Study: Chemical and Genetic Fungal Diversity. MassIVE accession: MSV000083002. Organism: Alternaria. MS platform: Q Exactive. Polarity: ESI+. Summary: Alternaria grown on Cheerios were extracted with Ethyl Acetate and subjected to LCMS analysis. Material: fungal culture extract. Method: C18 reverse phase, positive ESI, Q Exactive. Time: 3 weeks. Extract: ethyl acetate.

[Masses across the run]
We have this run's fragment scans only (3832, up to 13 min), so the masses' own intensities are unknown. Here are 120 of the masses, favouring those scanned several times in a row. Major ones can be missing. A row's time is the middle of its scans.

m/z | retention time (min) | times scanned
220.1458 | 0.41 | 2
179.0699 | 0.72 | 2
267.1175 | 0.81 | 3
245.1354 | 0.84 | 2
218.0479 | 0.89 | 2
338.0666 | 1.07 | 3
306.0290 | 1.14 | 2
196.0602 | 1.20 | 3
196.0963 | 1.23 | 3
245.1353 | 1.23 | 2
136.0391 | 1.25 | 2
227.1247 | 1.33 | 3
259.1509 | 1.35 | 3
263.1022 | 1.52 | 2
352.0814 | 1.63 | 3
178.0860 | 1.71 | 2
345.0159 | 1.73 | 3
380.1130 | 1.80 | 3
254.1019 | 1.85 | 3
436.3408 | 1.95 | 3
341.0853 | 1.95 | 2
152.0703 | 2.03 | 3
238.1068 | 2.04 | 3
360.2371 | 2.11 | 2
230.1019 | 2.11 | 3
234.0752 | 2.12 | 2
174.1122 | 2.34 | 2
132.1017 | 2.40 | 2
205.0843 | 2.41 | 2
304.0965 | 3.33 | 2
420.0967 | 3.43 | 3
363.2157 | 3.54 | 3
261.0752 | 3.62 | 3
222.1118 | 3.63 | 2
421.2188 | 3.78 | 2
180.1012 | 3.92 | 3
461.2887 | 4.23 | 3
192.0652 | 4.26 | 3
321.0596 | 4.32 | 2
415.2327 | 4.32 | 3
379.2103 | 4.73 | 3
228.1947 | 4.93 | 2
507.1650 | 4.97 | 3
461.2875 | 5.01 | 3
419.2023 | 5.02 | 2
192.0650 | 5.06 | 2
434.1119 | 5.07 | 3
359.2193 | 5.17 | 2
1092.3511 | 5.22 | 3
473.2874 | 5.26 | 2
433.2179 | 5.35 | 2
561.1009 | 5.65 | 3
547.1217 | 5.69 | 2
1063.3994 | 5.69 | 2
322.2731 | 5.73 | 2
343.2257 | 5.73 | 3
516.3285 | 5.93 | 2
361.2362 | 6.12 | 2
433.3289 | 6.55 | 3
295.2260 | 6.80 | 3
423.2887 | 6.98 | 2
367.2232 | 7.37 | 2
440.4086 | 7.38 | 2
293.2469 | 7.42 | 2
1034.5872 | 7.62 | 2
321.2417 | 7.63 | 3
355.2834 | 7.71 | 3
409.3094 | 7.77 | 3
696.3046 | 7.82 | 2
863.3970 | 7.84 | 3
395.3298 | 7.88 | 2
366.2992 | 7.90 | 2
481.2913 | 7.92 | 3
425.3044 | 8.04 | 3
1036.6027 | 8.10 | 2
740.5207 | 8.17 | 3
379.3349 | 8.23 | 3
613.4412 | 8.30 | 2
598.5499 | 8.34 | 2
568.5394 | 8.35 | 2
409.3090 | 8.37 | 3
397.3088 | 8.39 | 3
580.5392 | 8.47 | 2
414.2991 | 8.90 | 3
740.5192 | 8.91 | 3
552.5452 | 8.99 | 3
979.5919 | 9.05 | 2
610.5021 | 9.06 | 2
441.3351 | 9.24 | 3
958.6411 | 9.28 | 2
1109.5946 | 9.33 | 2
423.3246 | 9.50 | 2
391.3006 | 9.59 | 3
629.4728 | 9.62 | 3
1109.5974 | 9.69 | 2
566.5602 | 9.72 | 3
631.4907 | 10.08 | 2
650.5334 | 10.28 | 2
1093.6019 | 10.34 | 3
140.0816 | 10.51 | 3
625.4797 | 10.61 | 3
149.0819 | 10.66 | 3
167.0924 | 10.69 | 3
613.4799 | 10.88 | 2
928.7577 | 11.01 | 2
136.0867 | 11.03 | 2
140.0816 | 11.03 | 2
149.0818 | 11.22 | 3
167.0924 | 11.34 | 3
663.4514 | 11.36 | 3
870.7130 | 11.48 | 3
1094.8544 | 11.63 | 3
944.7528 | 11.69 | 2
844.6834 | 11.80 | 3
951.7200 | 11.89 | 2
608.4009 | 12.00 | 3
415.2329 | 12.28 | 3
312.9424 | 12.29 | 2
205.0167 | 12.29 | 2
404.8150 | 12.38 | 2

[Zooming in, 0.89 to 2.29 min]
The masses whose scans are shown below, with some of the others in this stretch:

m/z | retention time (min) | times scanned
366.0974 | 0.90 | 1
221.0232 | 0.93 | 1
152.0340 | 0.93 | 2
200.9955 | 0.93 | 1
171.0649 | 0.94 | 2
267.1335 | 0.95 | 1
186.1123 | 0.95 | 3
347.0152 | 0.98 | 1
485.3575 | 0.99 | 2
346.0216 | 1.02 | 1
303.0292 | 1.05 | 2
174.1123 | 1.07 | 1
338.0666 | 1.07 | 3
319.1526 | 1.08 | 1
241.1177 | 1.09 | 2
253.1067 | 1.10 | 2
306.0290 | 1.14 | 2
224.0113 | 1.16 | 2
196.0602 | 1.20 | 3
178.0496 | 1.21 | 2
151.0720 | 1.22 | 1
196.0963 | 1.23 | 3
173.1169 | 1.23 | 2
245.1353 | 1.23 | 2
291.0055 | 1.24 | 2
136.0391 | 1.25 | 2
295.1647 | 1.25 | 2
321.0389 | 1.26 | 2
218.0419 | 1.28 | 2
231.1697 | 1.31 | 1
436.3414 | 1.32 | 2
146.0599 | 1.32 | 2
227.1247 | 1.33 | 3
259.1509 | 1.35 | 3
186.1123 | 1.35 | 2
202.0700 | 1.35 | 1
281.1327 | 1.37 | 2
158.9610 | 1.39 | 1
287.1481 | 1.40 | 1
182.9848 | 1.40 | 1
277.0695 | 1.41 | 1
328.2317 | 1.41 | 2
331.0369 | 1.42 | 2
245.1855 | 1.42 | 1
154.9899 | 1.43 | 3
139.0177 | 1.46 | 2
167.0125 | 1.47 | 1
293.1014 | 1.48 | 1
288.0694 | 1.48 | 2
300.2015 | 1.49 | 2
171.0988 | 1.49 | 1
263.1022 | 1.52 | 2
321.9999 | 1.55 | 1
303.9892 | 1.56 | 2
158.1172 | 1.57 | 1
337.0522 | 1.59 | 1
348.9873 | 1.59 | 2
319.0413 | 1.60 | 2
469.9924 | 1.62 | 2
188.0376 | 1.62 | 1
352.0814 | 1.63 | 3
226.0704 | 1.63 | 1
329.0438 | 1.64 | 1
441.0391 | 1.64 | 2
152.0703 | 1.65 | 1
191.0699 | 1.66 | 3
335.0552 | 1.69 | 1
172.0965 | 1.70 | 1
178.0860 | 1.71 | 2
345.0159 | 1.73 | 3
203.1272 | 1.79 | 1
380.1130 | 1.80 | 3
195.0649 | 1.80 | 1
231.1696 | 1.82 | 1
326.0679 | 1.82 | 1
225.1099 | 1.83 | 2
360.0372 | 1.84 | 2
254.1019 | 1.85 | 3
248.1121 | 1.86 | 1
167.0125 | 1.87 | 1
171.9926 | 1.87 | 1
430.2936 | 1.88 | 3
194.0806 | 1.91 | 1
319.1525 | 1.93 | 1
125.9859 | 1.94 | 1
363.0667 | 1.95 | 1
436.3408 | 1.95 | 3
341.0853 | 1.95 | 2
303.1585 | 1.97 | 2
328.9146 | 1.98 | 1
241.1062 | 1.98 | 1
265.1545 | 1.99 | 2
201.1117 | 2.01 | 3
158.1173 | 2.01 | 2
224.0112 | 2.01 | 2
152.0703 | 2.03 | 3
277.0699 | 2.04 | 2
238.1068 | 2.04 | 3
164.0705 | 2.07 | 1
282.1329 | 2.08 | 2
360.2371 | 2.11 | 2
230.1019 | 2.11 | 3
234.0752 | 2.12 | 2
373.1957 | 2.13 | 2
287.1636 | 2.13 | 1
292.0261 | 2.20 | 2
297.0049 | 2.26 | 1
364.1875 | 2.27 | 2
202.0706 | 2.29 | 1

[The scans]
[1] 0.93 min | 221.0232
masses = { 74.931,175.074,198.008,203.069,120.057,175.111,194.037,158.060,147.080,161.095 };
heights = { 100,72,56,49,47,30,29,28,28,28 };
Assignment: Probably not a sample metabolite as such: calcium adduct ion, CaC5H12N3O2Cl+. Confidence 0.56.

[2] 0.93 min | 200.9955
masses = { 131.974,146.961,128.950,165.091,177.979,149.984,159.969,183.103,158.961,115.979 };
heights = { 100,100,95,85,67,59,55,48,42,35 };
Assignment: Probably not a sample metabolite as such: iron adduct ion, FeC5H9N2O3+. Confidence 0.96.

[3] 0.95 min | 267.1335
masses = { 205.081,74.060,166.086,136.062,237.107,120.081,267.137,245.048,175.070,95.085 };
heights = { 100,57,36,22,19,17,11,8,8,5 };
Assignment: The ion is C13H19N2O4+.

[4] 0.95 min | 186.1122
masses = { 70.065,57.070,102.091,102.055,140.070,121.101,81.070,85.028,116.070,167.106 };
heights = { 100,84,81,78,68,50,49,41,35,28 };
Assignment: Likely formula C9H15NO3 ([M+H]+, ion C9H16NO3+). Confidence 0.87.
Assigned peaks:
- 57.070 = C4H9+
- 70.065 = C4H8N+
- 81.070 = C6H9+
- 85.028 = C4H5O2+
- 102.055 = C4H8NO2+ (loss of C5H8O)
- 102.091 = C5H12NO+ (loss of C4H4O2)
- 116.070 = C5H10NO2+ (loss of C4H6O)
- 140.070 = C7H10NO2+ (loss of C2H6O)

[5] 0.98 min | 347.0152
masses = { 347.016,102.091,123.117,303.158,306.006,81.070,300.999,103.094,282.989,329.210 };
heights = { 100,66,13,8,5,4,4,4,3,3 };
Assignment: By mass alone: 123.117 C9H15+, 102.091 C5H12NO+, 81.070 C6H9+.

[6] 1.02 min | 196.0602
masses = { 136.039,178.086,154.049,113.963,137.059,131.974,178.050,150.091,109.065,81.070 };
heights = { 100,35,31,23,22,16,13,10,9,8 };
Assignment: Likely formula C9H9NO4 ([M+H]+, ion C9H10NO4+). Confidence 0.98. Likely class: Benzene and substituted derivatives.
Structure candidates for C9H9NO4 [M+H]+, most likely first:
- 4-acetamidosalicylic acid, CC(=O)Nc1ccc(C(=O)O)c(O)c1: 0.09
- N-Acetyl Mesalazine, CC(=O)Nc1ccc(O)c(C(=O)O)c1: 0.07
- 3-Acetamido-4-hydroxybenzoic acid, CC(=O)Nc1cc(C(=O)O)ccc1O: 0.03
- something else: 0.81
Assigned peaks:
- 81.070 = C6H9+
- 109.065 = C7H9O+ (loss of C2HNO3)
- 136.039 = C7H6NO2+ (loss of C2H4O2)
- 137.059 = C8H9O2+ (loss of CHNO2)
- 154.049 = C7H8NO3+ (loss of C2H2O)
- 178.050 = C9H8NO3+ (loss of H2O)

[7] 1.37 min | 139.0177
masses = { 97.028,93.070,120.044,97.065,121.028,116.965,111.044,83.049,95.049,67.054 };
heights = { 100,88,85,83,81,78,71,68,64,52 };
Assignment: No annotation.

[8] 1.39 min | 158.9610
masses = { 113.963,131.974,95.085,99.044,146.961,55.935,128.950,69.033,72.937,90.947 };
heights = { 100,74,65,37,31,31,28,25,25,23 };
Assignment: Probably not a sample metabolite as such: iron adduct ion, FeC3H5NO3+. Confidence 0.96.

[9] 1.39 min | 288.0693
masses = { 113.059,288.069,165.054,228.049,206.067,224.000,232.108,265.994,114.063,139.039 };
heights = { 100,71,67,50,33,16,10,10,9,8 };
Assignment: Mass differences fit C2H4O2 to 228.049. By mass alone: 139.039 C7H7O3+, 113.059 C6H9O2+.

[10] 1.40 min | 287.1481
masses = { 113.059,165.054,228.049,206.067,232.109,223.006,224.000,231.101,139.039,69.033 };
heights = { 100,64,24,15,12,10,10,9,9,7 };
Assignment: Tentatively C=C(C)C(=O)OCCOCCOCCOC(=O)C(=C)C (C14H22O6, [M+H]+). Confidence 0.63. Likely class: Carboxylic acids and derivatives.
Structure candidates for C14H22O6 [M+H]+, most likely first:
- C=C(C)C(=O)OCCOCCOCCOC(=O)C(=C)C: 0.63
- something else: 0.37
Assigned peaks:
- 69.033 = C4H5O+
- 113.059 = C6H9O2+
- 139.039 = C7H7O3+
- 232.109 = C14H16O3+•

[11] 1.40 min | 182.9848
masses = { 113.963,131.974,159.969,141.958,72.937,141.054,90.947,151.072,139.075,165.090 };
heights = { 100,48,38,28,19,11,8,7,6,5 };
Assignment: Likely inorganic or metal-containing ion. Confidence 0.80.

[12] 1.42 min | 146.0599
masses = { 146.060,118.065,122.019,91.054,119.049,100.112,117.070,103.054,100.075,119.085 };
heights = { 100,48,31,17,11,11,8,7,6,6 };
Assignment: Best ion formula, uncertain: C9H8NO+. Confidence 0.88.
Assigned peaks:
- 91.054 = C7H7+ (loss of C2HNO)
- 103.054 = C8H7+ (loss of HNCO)
- 118.065 = C8H8N+ (loss of CO)
- 119.049 = C8H7O+ (loss of HCN)
- 146.060 = C9H8NO+ precursor

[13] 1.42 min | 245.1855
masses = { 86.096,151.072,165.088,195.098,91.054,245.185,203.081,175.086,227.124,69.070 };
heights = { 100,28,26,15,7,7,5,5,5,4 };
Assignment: Likely formula C12H24N2O3 ([M+H]+, ion C12H25N2O3+). Confidence 1.00. Likely class: Carboxylic acids and derivatives.
Structure candidates for C12H24N2O3 [M+H]+, most likely first:
- Isoleucylisoleucine, CCC(C)C(N)C(=O)NC(C(=O)O)C(C)CC: 0.09
- H-Leu-Ile-OH, CCC(C)C(NC(=O)C(N)CC(C)C)C(=O)O: 0.08
- Leucylleucine, CC(C)CC(N)C(=O)NC(CC(C)C)C(=O)O: 0.07
- H-Ile-Leu-OH, CCC(C)C(N)C(=O)NC(CC(C)C)C(=O)O: 0.05
- something else: 0.71
Assigned peaks:
- 86.096 = C5H12N+
- 91.054 = C7H7+
- 245.185 = C12H25N2O3+ precursor

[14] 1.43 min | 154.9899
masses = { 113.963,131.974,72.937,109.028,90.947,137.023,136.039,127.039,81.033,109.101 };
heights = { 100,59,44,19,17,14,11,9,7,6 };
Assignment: Probably not a sample metabolite as such: iron adduct ion, FeC4H7N2O+. Confidence 0.93.

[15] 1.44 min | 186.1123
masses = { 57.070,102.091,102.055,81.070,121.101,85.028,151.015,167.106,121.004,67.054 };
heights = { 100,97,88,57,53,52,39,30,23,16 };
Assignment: Best ion formula, uncertain: C9H16NO3+. This scan alone may not settle the call. Confidence 0.89.
Assigned peaks:
- 57.070 = C4H9+
- 67.054 = C5H7+
- 81.070 = C6H9+
- 85.028 = C4H5O2+
- 102.055 = C4H8NO2+ (loss of C5H8O)
- 102.091 = C5H12NO+ (loss of C4H4O2)

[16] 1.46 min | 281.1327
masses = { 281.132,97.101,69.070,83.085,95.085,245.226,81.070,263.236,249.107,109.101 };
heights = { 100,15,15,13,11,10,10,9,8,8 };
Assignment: Likely formula C9H18N6O3 ([M+Na]+, ion C9H18N6NaO3+). This ion alone may not settle the call. Confidence 0.72.
Assigned peaks:
- 69.070 = C5H9+
- 249.107 = C8H14N6NaO2+ (loss of CH4O)
- 281.132 = C9H18N6NaO3+ precursor

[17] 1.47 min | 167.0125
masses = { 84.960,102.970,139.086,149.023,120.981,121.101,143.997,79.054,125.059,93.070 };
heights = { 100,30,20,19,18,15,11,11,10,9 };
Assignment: Probably not a sample metabolite as such: calcium adduct ion, CaC5H7N2O2+. This scan alone may not settle the call. Confidence 0.87.

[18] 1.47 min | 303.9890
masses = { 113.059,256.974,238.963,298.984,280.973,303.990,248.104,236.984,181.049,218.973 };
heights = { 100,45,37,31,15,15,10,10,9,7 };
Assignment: Best ion formula, uncertain: C13H9Cl2NNaO2+. This ion alone may not settle the call.

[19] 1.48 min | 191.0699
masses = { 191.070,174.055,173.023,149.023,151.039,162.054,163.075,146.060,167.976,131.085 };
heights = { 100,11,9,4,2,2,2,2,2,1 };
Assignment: Best ion formula, uncertain: C11H11O3+. May be an in-source fragment.

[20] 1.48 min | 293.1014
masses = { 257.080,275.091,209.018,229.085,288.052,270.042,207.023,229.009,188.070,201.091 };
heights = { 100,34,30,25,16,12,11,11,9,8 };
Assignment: Tentatively Altenuene, COc1cc(O)c2c(c1)C1=CC(O)C(O)CC1(C)OC2=O (C15H16O6, [M+H]+). Confidence 0.61.
Structure candidates for C15H16O6 [M+H]+, most likely first:
- Altenuene, COc1cc(O)c2c(c1)C1=CC(O)C(O)CC1(C)OC2=O: 0.61
- something else: 0.39
Assigned peaks:
- 201.091 = C13H13O2+ (loss of C2H4O4)
- 229.085 = C14H13O3+ (loss of CH2O2 + H2O)
- 257.080 = C15H13O4+ (loss of 2 H2O)
- 275.091 = C15H15O5+ (loss of H2O)

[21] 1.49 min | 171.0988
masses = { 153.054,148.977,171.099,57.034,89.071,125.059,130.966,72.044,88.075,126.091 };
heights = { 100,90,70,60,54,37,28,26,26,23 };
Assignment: By mass alone: 126.091 C7H12NO+, 125.059 C7H9O2+.

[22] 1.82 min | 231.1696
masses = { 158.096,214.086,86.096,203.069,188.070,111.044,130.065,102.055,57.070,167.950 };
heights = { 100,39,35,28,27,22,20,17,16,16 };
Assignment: Best ion formula, uncertain: C11H23N2O3+. This scan alone may not settle the call. Some main peaks are unassigned, so the spectrum may be mixed.

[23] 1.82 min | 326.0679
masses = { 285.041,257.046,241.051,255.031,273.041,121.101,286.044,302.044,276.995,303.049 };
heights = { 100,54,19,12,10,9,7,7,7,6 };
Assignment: Probably not a sample metabolite as such: iron adduct ion, FeC13H20NO5+. Confidence 0.72.

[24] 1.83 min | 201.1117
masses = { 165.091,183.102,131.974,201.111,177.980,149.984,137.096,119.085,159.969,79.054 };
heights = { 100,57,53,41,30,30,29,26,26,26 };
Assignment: Mass differences fit H2O to 183.102, 2 H2O to 165.091, CH2O2 + H2O to 137.096. By mass alone: 137.096 C9H13O+, 79.054 C6H7+.

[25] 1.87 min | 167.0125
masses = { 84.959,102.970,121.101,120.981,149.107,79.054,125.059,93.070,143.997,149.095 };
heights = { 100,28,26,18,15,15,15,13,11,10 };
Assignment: Probably not a sample metabolite as such: calcium adduct ion, CaC5H7N2O2+. This scan alone may not settle the call. Confidence 0.82.

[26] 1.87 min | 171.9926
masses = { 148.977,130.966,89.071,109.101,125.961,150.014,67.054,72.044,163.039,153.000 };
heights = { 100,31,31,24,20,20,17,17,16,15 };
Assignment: Probably not a sample metabolite as such: iron adduct ion, FeC4H8N2O2+. Confidence 0.71.

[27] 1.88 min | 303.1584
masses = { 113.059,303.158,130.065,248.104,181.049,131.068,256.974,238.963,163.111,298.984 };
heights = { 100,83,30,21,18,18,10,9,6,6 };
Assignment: Likely formula C18H22O4 ([M+H]+, ion C18H23O4+). Confidence 0.73.
Structure candidates for C18H22O4 [M+H]+, most likely first:
- Solanapyrone A, COc1cc(C2C(C)C=CC3CCCCC32)oc(=O)c1C=O: 0.09
- prosolanapyrone III, CC=CC=CCCCCC=Cc1cc(OC)c(C=O)c(=O)o1: 0.08
- something else: 0.83
Assigned peaks:
- 113.059 = C6H9O2+
- 163.111 = C11H15O+
- 181.049 = C9H9O4+
- 248.104 = C14H16O4+•
- 303.158 = C18H23O4+ precursor

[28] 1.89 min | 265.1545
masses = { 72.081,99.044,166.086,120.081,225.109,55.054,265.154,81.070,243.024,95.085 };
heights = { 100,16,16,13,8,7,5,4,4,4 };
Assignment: Tentatively Valylphenylalanine, CC(C)C(N)C(=O)NC(Cc1ccccc1)C(=O)O or a related isomer (C14H20N2O3, [M+H]+). Confidence 0.56. Likely class: Carboxylic acids and derivatives.
Assigned peaks:
- 55.054 = C4H7+
- 72.081 = C4H10N+
- 81.070 = C6H9+
- 99.044 = C5H7O2+
- 120.081 = C8H10N+
- 166.086 = C9H12NO2+ (loss of C5H9NO)
- 265.154 = C14H21N2O3+ precursor

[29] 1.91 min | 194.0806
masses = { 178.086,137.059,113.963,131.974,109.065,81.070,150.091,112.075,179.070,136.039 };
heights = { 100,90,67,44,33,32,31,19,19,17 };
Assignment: The ion is C10H12NO3+. Confidence 0.96.
Assigned peaks:
- 81.070 = C6H9+
- 109.065 = C7H9O+ (loss of C3H3NO2)
- 112.075 = C6H10NO+ (loss of C4H2O2)
- 136.039 = C7H6NO2+ (loss of C3H6O)
- 137.059 = C8H9O2+ (loss of C2H3NO)
- 150.091 = C9H12NO+ (loss of CO2)

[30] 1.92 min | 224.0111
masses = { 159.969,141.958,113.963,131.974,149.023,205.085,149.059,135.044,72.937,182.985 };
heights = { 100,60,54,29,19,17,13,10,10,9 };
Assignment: Probably not a sample metabolite as such: iron adduct ion, FeC7H10N3O2+. Confidence 0.88.

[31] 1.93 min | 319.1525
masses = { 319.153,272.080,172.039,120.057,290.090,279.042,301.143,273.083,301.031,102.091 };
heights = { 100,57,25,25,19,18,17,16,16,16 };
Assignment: The ion is C18H23O5+. This scan alone may not settle the call. Some main peaks are unassigned, so the spectrum may be mixed.

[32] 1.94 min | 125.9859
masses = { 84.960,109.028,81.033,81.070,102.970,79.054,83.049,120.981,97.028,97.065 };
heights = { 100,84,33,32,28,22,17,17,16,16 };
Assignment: Unassigned.

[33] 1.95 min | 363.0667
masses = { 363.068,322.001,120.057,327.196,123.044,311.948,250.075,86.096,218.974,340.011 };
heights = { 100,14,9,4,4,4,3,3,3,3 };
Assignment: By mass alone: 123.044 C7H7O2+, 86.096 C5H12N+. Often a marker: 86.096 (leucine or isoleucine immonium); isomers are possible.

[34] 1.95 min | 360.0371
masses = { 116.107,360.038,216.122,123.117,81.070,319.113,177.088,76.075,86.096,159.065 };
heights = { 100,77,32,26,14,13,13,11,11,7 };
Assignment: By mass alone: 159.065 C7H11O4+, 123.117 C9H15+, 116.107 C6H14NO+, 86.096 C5H12N+, 81.070 C6H9+, 76.075 C3H10NO+.

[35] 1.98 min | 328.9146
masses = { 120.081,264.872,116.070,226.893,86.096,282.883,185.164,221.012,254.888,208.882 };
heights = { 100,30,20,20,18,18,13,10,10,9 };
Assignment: Likely inorganic or metal-containing ion. This scan alone may not settle the call. Confidence 0.77.

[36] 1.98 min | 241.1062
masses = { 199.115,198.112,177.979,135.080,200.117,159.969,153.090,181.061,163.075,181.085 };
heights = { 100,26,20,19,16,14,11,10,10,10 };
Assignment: The ion is C12H17O5+. This scan alone may not settle the call. Some main peaks are unassigned, so the spectrum may be mixed.

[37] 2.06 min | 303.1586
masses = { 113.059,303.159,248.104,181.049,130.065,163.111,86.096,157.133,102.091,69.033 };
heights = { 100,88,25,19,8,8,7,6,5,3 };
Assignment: The ion is C18H23O4+. Confidence 0.98.
Assigned peaks:
- 113.059 = C6H9O2+
- 163.111 = C11H15O+
- 181.049 = C9H9O4+
- 248.104 = C14H16O4+•
- 303.159 = C18H23O4+ precursor

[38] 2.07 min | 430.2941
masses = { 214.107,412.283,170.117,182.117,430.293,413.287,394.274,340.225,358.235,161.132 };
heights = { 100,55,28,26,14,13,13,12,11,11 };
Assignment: C26H39NO4, [M+H]+, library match (level 2). SMILES CCC(C)c1c(O)c(C(=O)C2C3C(C)CC(C)CC3C=CC2C2(C)OC2C)c(O)n1C.
Assigned peaks:
- 161.132 = C12H17+
- 170.117 = C9H16NO2+
- 182.117 = C10H16NO2+
- 214.107 = C10H16NO4+
- 340.225 = C22H30NO2+ (loss of C4H10O2)
- 394.274 = C26H36NO2+ (loss of 2 H2O)
- 412.283 = C26H38NO3+ (loss of H2O)
- 430.293 = C26H40NO4+ precursor

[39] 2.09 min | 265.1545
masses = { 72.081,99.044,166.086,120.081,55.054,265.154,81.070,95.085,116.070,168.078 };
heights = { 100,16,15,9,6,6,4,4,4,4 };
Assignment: The ion is C14H21N2O3+. Confidence 1.00. Likely class: Carboxylic acids and derivatives.
Assigned peaks:
- 55.054 = C4H7+
- 72.081 = C4H10N+
- 99.044 = C5H7O2+
- 120.081 = C8H10N+
- 166.086 = C9H12NO2+ (loss of C5H9NO)
- 265.154 = C14H21N2O3+ precursor

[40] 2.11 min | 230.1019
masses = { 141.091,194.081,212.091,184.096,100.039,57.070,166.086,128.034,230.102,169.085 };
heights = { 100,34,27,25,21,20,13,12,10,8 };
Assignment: Likely formula C10H15NO5 ([M+H]+, ion C10H16NO5+). Confidence 0.82.
Assigned peaks:
- 57.070 = C4H9+
- 100.039 = C4H6NO2+
- 128.034 = C5H6NO3+
- 141.091 = C8H13O2+ (loss of C2H3NO3)
- 166.086 = C9H12NO2+ (loss of CH2O2 + H2O)
- 169.085 = C9H13O3+ (loss of CH3NO2)
- 184.096 = C9H14NO3+ (loss of CH2O2)
- 194.081 = C10H12NO3+ (loss of 2 H2O)
- 212.091 = C10H14NO4+ (loss of H2O)
- 230.102 = C10H16NO5+ precursor

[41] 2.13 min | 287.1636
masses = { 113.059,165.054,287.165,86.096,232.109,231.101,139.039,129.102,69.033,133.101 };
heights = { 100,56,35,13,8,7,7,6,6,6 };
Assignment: Level 4: C18H23O3+.
Assigned peaks:
- 69.033 = C4H5O+
- 113.059 = C6H9O2+
- 133.101 = C10H13+
- 139.039 = C7H7O3+
- 165.054 = C9H9O3+
- 231.101 = C14H15O3+ (loss of C4H8)
- 287.165 = C18H23O3+ precursor

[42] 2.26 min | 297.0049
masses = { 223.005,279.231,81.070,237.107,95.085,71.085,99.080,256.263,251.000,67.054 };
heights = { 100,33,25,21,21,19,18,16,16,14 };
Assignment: Mass differences fit CH2O2 to 251.000, C2H2O3 to 223.005. By mass alone: 95.085 C7H11+, 81.070 C6H9+, 71.085 C5H11+, 67.054 C5H7+.

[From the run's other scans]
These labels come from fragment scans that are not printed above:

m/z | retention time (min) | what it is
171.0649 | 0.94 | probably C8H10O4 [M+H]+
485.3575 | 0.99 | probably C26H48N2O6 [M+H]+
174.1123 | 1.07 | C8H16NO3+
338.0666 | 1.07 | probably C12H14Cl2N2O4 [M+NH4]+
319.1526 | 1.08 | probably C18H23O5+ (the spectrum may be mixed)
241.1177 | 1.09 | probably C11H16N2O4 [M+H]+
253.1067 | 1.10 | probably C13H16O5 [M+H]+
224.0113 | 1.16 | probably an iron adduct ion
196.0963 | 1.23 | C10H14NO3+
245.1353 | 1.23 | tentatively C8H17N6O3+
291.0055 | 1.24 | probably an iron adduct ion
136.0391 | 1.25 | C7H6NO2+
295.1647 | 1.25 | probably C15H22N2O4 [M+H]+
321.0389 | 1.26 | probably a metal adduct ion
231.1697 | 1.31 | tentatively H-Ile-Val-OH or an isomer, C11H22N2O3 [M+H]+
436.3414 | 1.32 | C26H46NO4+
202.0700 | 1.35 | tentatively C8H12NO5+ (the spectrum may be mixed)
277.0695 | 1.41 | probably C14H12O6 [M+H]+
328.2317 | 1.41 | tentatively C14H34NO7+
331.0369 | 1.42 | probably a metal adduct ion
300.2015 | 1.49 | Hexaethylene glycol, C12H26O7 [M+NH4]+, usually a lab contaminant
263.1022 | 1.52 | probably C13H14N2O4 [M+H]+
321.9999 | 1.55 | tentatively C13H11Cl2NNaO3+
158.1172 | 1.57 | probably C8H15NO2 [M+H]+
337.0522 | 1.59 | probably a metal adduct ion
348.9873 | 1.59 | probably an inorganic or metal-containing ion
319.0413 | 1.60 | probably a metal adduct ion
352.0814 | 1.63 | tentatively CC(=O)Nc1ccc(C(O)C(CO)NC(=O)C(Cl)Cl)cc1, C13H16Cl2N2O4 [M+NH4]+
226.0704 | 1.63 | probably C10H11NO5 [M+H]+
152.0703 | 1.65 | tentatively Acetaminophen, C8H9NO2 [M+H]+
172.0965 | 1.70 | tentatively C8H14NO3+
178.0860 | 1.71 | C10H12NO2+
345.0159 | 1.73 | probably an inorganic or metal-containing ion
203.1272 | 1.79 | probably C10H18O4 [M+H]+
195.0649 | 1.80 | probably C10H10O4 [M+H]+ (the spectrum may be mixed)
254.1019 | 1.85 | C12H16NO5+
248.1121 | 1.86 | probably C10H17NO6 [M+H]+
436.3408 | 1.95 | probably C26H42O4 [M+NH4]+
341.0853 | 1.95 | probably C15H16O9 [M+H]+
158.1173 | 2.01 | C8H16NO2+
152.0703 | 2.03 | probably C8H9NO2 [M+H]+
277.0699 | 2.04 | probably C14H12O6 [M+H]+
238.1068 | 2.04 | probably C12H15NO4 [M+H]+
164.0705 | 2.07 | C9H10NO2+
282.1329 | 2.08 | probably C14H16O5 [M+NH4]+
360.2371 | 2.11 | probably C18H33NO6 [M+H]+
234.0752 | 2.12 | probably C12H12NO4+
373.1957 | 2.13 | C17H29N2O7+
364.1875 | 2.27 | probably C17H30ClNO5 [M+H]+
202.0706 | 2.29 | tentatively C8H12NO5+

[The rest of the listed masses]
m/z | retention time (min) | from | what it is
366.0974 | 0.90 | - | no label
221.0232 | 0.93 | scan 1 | probably a calcium adduct ion
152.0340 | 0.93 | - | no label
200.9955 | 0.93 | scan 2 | probably an iron adduct ion
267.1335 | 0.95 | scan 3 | probably C13H19N2O4+
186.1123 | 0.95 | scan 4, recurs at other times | probably C9H15NO3 [M+H]+ (perhaps background, or a peak's tail)
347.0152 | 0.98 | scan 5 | no label
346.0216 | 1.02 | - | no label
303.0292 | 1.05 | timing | probably [M+H-H2O]+ of the molecule that gives 338.0666 (C12H14Cl2N2O4)
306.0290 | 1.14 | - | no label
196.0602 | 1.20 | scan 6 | probably C9H9NO4 [M+H]+
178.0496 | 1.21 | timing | probably [M+H-H2O]+ of the molecule that gives 196.0602 (C9H9NO4)
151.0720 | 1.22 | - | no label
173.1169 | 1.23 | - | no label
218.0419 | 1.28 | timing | probably [M+Na]+ of the molecule that gives 196.0602 (C9H9NO4)
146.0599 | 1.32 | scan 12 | tentatively C9H8NO+
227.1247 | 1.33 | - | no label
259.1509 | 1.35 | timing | probably [M+H]+ of the molecule that gives 281.1327 (C9H18N6O3)
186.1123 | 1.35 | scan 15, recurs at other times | tentatively C9H16NO3+ (perhaps background, or a peak's tail)
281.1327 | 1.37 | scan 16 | probably C9H18N6O3 [M+Na]+
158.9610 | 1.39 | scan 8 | probably an iron adduct ion
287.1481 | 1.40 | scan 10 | tentatively C=C(C)C(=O)OCCOCCOCCOC(=O)C(=C)C, C14H22O6 [M+H]+, usually a lab contaminant
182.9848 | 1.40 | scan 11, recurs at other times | probably an inorganic or metal-containing ion (perhaps background, or a peak's tail)
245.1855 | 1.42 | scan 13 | probably C12H24N2O3 [M+H]+
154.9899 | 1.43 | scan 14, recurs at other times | probably an iron adduct ion (perhaps background, or a peak's tail)
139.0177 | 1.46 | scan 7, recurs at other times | no label (perhaps background, or a peak's tail)
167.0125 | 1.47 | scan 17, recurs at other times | probably a calcium adduct ion (perhaps background, or a peak's tail)
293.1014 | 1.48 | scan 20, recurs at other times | tentatively Altenuene, C15H16O6 [M+H]+ (perhaps background, or a peak's tail)
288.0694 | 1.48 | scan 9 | no label
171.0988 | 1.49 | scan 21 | no label
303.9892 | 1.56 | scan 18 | tentatively C13H9Cl2NNaO2+
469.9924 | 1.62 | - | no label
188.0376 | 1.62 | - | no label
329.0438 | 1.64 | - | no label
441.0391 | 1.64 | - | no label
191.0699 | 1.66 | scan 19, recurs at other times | tentatively C11H11O3+ (perhaps background, or a peak's tail)
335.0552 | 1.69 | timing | probably [M+H]+ of the molecule that gives 352.0814 (tentatively CC(=O)Nc1ccc(C(O)C(CO)NC(=O)C(Cl)Cl)cc1)
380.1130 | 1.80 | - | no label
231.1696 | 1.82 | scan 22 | tentatively C11H23N2O3+ (the spectrum may be mixed)
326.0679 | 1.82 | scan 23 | probably an iron adduct ion
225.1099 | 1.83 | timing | probably [M+Na]+ of the molecule that gives 203.1272 (C10H18O4)
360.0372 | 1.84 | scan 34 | no label
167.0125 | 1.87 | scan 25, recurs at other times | probably a calcium adduct ion (perhaps background, or a peak's tail)
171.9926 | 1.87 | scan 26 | probably an iron adduct ion
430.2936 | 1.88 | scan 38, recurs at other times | putatively CCC(C)c1c(O)c(C(=O)C2C3C(C)CC(C)CC3C=CC2C2(C)OC2C)c(O)n1C, C26H39NO4 [M+H]+ (perhaps background, or a peak's tail)
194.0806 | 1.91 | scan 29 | C10H12NO3+
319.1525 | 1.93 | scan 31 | probably C18H23O5+ (the spectrum may be mixed)
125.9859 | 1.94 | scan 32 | no label
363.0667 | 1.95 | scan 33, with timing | probably [M+Na]+ of the molecule that gives 341.0853 (C15H16O9)
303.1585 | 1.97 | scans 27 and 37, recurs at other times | probably C18H22O4 [M+H]+ (perhaps background, or a peak's tail)
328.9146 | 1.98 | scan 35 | probably an inorganic or metal-containing ion
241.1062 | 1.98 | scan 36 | probably C12H17O5+ (the spectrum may be mixed)
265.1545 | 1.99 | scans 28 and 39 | tentatively Valylphenylalanine or an isomer, C14H20N2O3 [M+H]+
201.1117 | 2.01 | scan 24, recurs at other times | no label (perhaps background, or a peak's tail)
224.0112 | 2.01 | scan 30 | probably an iron adduct ion
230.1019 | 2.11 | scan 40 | probably C10H15NO5 [M+H]+
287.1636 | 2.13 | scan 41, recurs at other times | C18H23O3+ (perhaps background, or a peak's tail)
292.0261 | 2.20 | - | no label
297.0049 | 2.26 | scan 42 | no label

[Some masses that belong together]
- At 1.07 min, 2 masses probably come from one molecule, C12H14Cl2N2O4: 338.0666 [M+NH4]+ and 303.0292 [M+H-H2O]+.
- At 1.20 min, 3 masses probably come from one molecule, C9H9NO4: 196.0602 [M+H]+, 218.0419 [M+Na]+ and 178.0496 [M+H-H2O]+.
- At 1.37 min, 2 masses probably come from one molecule, C9H18N6O3: 281.1327 [M+Na]+ and 259.1509 [M+H]+.
- At 1.63 min, 2 masses probably come from one molecule, tentatively CC(=O)Nc1ccc(C(O)C(CO)NC(=O)C(Cl)Cl)cc1 (C13H16Cl2N2O4): 352.0814 [M+NH4]+ and 335.0552 [M+H]+.
- At 1.79 min, 2 masses probably come from one molecule, C10H18O4: 203.1272 [M+H]+ and 225.1099 [M+Na]+.
- At 1.95 min, 2 masses probably come from one molecule, C15H16O9: 341.0853 [M+H]+ and 363.0667 [M+Na]+.